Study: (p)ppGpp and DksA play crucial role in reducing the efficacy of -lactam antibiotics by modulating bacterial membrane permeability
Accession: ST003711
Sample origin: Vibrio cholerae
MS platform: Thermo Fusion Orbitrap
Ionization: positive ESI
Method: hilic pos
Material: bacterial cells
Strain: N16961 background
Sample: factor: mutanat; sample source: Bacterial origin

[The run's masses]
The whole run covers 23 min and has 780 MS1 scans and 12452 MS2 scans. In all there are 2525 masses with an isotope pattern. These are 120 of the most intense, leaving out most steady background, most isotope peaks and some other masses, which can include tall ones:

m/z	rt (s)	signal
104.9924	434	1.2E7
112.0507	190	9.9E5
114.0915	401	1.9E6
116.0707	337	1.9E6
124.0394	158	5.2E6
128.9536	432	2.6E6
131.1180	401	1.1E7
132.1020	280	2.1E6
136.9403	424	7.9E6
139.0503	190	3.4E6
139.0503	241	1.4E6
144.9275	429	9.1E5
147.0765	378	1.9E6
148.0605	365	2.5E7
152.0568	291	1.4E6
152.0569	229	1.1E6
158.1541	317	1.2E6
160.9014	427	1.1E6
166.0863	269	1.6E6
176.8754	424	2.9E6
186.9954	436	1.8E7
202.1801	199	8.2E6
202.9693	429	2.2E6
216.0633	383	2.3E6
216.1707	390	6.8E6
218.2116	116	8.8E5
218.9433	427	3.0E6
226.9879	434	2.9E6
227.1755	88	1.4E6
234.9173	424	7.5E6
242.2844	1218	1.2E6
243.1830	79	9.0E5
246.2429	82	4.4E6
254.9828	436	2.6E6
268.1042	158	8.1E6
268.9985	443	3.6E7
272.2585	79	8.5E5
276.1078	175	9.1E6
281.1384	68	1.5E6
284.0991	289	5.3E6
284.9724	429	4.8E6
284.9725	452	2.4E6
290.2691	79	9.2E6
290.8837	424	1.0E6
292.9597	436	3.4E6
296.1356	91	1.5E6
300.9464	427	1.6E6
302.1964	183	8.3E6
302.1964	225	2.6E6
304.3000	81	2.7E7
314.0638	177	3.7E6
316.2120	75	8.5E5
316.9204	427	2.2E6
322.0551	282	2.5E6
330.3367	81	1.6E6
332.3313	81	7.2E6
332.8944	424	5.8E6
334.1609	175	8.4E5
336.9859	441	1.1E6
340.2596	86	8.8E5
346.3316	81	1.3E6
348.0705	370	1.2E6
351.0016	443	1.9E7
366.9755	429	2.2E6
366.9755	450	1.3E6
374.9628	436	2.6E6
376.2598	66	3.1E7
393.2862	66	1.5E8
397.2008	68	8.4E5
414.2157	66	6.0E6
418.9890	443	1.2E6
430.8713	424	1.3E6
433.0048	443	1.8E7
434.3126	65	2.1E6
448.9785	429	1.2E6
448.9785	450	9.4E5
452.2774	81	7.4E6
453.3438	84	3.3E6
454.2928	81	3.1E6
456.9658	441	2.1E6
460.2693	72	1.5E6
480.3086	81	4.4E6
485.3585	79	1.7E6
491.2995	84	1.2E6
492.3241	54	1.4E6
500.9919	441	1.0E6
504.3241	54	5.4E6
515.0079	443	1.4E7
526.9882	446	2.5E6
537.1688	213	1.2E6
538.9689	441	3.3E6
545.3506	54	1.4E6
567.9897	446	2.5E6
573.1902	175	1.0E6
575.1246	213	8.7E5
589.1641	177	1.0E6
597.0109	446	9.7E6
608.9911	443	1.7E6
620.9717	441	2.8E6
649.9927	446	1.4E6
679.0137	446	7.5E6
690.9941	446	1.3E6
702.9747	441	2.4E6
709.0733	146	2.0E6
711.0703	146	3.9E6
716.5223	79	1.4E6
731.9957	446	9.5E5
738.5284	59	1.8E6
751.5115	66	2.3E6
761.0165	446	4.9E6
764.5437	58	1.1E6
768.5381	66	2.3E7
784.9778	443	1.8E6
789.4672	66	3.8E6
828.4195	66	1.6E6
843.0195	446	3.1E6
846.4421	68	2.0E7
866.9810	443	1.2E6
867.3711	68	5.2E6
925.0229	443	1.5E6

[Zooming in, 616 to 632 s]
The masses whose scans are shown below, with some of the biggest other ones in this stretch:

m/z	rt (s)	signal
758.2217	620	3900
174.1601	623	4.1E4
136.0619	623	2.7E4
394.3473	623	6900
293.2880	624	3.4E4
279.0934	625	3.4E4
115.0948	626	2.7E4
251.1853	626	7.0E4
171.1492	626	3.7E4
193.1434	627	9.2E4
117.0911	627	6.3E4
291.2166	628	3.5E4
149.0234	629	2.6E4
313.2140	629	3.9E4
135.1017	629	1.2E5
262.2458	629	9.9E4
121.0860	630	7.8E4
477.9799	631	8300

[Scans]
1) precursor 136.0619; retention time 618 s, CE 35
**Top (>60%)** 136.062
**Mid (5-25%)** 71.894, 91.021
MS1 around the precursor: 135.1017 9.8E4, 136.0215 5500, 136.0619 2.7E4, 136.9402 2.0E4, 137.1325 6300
Composition C5H6N5+; not identified further. This scan alone may not settle the call.

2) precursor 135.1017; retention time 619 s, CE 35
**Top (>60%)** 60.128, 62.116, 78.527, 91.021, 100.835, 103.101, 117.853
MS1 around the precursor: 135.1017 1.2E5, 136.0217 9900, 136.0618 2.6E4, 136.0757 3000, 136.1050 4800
Ion C6H15O3+, likely [M+H]+ of C6H14O3; structure open. Much of the strong signal is not assigned to this ion.

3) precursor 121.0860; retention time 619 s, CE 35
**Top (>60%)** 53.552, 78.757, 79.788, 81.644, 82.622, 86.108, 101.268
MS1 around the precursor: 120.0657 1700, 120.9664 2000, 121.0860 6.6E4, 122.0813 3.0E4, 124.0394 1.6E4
Tentative composition C5H13O3+. This scan alone may not settle the call. Much of the strong signal is not assigned to this ion.

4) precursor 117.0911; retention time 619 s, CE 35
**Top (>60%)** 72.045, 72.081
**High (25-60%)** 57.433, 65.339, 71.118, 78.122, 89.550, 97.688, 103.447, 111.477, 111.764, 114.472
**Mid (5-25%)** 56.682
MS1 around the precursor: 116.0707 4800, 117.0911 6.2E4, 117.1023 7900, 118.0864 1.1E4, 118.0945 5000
Tentative composition C6H13O2+. Possibly formed in the source. Much of the strong signal is not assigned to this ion.

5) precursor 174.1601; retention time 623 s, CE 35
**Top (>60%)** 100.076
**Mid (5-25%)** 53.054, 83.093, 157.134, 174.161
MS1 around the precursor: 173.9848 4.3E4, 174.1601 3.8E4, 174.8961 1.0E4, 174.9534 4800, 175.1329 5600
Ion C8H20N3O+, likely [M+H]+ of C8H19N3O; structure open. Confidence 0.79. The spectrum may be mixed.
Ranked candidates for C8H19N3O [M+H]+: N-[3-(3-aminopropylamino)propyl]acetamide, CC(=O)NCCCNCCCN, p=0.15; 5-(3-aminopropylamino)pentanamide, NCCCNCCCCC(N)=O, p=0.06; N-[2-[2-aminoethyl(methyl)amino]ethyl]-N-methylacetamide, CC(=O)N(C)CCN(C)CCN, p=0.05; something else, p=0.74
Fragment ions: m/z 100.076 C5H10NO+; m/z 157.134 C8H17N2O+; m/z 174.161 precursor

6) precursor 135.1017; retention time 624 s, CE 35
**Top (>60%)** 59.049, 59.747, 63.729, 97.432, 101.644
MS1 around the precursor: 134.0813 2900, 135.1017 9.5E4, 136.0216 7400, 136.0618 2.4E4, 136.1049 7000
Composition C6H15O3+; not identified further. This scan alone may not settle the call. Much of the strong signal is not assigned to this ion.

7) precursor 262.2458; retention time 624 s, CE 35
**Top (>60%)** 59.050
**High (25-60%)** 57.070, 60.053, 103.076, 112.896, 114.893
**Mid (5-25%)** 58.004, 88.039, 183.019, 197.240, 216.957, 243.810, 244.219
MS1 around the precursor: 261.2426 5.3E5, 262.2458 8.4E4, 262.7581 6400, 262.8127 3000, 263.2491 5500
Composition C15H33O3+; not identified further. What was isolated is the M+1 isotope of that ion.

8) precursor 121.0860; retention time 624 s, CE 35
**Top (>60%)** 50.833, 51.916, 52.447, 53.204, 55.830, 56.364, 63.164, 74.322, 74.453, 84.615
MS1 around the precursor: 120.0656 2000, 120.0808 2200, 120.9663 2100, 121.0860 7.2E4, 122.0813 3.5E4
Tentative composition C5H13O3+. This scan alone may not settle the call. Much of the strong signal is not assigned to this ion.

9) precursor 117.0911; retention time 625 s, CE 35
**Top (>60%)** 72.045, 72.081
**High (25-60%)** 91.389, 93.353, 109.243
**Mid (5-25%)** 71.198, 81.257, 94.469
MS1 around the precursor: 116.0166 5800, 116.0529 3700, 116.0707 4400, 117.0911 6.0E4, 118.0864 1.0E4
Tentative composition C6H13O2+. Possibly formed in the source. Much of the strong signal is not assigned to this ion.

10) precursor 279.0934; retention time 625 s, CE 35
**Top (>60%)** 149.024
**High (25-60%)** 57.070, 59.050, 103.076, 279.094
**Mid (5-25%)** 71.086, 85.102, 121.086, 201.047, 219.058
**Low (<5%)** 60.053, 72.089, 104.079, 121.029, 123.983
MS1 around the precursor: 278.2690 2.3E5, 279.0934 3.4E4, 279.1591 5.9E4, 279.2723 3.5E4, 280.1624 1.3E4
Tentative composition C18H16OP+. Much of the strong signal is not assigned to this ion. The spectrum may be mixed.

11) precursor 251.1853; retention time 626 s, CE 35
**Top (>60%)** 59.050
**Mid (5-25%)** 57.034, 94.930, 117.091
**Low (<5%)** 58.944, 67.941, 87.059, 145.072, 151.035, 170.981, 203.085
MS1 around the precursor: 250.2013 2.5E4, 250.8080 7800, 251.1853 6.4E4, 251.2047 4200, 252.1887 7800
Tentatively Tetrapropylene glycol, CC(O)COC(C)COC(C)COC(C)CO or a related isomer (C12H26O5, [M+H]+). Confidence 0.51. Likely class: Organooxygen compounds.
Ranked candidates for C12H26O5 [M+H]+: Tetrapropylene glycol, CC(O)COC(C)COC(C)COC(C)CO, p=0.32; CC(O)COCC(C)OC(C)COCC(C)O, p=0.07; 1-[2-[2-(2-hydroxypropoxy)propoxy]propoxy]propan-2-ol, CC(O)COCC(C)OCC(C)OCC(C)O, p=0.06; 3-[3-[3-(3-hydroxypropoxy)propoxy]propoxy]propan-1-ol, OCCCOCCCOCCCOCCCO, p=0.04; something else, p=0.51
Fragment ions: m/z 57.034 C3H5O+; m/z 59.050 C3H7O+; m/z 117.091 C6H13O2+

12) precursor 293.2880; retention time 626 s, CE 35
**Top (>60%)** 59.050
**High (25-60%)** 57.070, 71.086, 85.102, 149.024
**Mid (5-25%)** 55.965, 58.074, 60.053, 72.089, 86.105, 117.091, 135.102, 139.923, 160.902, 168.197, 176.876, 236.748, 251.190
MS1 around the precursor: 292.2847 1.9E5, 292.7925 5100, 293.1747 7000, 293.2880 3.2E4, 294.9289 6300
Ion C16H38NO3+, likely [M+NH4]+ of C16H34O3; structure open. What was isolated is the M+1 isotope of that ion. Confidence 0.89.

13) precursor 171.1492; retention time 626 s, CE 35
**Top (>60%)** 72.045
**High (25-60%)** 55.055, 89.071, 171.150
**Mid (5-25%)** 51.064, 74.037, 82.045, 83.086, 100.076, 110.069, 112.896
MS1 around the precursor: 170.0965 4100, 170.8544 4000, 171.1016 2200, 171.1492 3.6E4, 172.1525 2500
Tentatively 3-Cyclohexyl-1,1-dimethylurea, CN(C)C(=O)NC1CCCCC1 (C9H18N2O, [M+H]+). Confidence 0.58.
Ranked candidates for C9H18N2O [M+H]+: 3-Cyclohexyl-1,1-dimethylurea, CN(C)C(=O)NC1CCCCC1, p=0.58; N,N,4,4,6-pentamethyl-5,6-dihydro-1,3-oxazin-2-amine, CC1CC(C)(C)N=C(N(C)C)O1, p=0.05; something else, p=0.37
Fragment ions: m/z 55.055 C4H7+; m/z 72.045 C3H6NO+; m/z 83.086 C6H11+; m/z 89.071 C3H9N2O+; m/z 100.076 C5H10NO+; m/z 171.150 precursor

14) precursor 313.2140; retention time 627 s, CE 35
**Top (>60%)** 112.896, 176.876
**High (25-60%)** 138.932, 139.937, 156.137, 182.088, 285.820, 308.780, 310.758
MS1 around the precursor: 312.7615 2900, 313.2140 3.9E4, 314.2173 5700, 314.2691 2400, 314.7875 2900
Composition C16H34KO3+; not identified further. This ion alone may not settle the call. Much of the strong signal is not assigned to this ion.

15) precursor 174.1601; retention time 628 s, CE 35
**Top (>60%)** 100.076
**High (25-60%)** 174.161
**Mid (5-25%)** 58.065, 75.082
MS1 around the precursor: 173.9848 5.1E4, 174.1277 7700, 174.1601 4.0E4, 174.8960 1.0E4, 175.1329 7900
Ion C8H20N3O+, likely [M+H]+ of C8H19N3O; structure open. Confidence 0.88. Likely class: Carboxylic acids and derivatives. The spectrum may be mixed.
Fragment ions: m/z 58.065 C3H8N+; m/z 75.082 C4H11O+; m/z 100.076 C5H10NO+; m/z 174.161 precursor

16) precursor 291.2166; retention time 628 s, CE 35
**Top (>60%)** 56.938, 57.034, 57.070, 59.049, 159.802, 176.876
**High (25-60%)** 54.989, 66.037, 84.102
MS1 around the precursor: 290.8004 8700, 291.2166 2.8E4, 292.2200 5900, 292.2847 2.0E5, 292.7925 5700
Tentative composition C15H31O5+. Much of the strong signal is not assigned to this ion.

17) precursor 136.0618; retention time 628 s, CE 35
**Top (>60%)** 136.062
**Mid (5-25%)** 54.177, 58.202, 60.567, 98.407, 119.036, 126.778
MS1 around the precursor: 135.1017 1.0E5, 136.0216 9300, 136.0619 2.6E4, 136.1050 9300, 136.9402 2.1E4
Composition C5H6N5+; not identified further. This scan alone may not settle the call.

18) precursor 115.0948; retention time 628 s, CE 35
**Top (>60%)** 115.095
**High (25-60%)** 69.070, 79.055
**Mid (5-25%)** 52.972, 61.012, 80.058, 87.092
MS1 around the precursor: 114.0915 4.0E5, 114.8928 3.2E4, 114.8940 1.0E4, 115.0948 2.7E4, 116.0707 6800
Composition C6H12NO+; not identified further. What was isolated is the M+1 isotope of that ion. The spectrum may be mixed.

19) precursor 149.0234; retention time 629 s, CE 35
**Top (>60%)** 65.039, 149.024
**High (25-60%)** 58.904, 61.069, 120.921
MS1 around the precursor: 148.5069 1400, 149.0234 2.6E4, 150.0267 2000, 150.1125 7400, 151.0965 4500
Composition C8H5O3+; not identified further. Possibly formed in the source.

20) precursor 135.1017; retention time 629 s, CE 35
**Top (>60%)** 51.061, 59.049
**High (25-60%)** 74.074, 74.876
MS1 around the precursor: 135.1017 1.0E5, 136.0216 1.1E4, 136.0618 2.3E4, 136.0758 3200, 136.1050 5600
Ion C6H15O3+, likely [M+H]+ of C6H14O3; structure open. Much of the strong signal is not assigned to this ion.

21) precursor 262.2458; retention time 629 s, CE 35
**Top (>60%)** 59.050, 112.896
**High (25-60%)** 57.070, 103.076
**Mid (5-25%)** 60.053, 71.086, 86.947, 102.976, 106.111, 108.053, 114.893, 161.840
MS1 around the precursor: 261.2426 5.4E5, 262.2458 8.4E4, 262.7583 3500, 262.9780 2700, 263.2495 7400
Composition C15H33O3+; not identified further. What was isolated is the M+1 isotope of that ion.

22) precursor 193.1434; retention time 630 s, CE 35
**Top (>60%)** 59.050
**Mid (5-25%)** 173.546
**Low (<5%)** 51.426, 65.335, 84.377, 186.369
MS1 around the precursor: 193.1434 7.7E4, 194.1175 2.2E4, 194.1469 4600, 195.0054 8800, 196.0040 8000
Composition C9H21O4+; not identified further. This scan alone may not settle the call. Confidence 0.96.
Fragment ions: m/z 59.050 C3H7O+

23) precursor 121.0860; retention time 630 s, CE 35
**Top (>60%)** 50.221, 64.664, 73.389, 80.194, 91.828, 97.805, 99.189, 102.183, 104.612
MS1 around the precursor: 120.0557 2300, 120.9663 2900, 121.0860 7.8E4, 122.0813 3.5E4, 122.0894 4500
Composition C5H13O3+; not identified further. This scan alone may not settle the call. Much of the strong signal is not assigned to this ion.

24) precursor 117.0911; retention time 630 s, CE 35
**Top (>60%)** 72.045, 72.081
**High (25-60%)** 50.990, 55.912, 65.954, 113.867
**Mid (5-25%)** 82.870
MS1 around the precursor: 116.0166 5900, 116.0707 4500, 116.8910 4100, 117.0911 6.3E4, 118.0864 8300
Ion C6H13O2+, likely [M+H]+ of C6H12O2; structure open. Much of the strong signal is not assigned to this ion.

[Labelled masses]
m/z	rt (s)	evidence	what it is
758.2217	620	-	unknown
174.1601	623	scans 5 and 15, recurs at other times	probably C8H19N3O [M+H]+ (the spectrum may be mixed) (perhaps background, or a peak's tail)
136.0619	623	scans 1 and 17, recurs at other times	probably C5H6N5+ (perhaps background, or a peak's tail)
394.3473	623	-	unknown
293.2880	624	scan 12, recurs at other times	perhaps an isotope peak of C16H38NO3+ (perhaps background, or a peak's tail)
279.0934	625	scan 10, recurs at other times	tentatively C18H16OP+ (the spectrum may be mixed) (perhaps background, or a peak's tail)
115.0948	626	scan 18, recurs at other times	perhaps an isotope peak of C6H12NO+ (perhaps background, or a peak's tail)
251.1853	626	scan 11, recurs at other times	tentatively Tetrapropylene glycol or an isomer, C12H26O5 [M+H]+, usually a lab contaminant (perhaps background, or a peak's tail)
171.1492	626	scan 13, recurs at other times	tentatively 3-Cyclohexyl-1,1-dimethylurea, C9H18N2O [M+H]+ (perhaps background, or a peak's tail)
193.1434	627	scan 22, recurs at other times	probably C9H21O4+ (perhaps background, or a peak's tail)
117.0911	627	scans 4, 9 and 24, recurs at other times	probably C6H12O2 [M+H]+ (the spectrum may be mixed) (perhaps background, or a peak's tail)
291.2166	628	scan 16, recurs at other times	tentatively C15H31O5+ (the spectrum may be mixed) (perhaps background, or a peak's tail)
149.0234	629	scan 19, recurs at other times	probably C8H5O3+ (perhaps background, or a peak's tail)
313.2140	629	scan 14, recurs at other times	probably C16H34KO3+ (the spectrum may be mixed) (perhaps background, or a peak's tail)
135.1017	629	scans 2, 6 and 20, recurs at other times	probably C6H14O3 [M+H]+ (the spectrum may be mixed) (perhaps background, or a peak's tail)
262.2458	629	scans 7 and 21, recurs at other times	perhaps an isotope peak of C15H33O3+ (perhaps background, or a peak's tail)
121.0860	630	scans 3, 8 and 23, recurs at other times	tentatively C5H13O3+ (the spectrum may be mixed) (perhaps background, or a peak's tail)
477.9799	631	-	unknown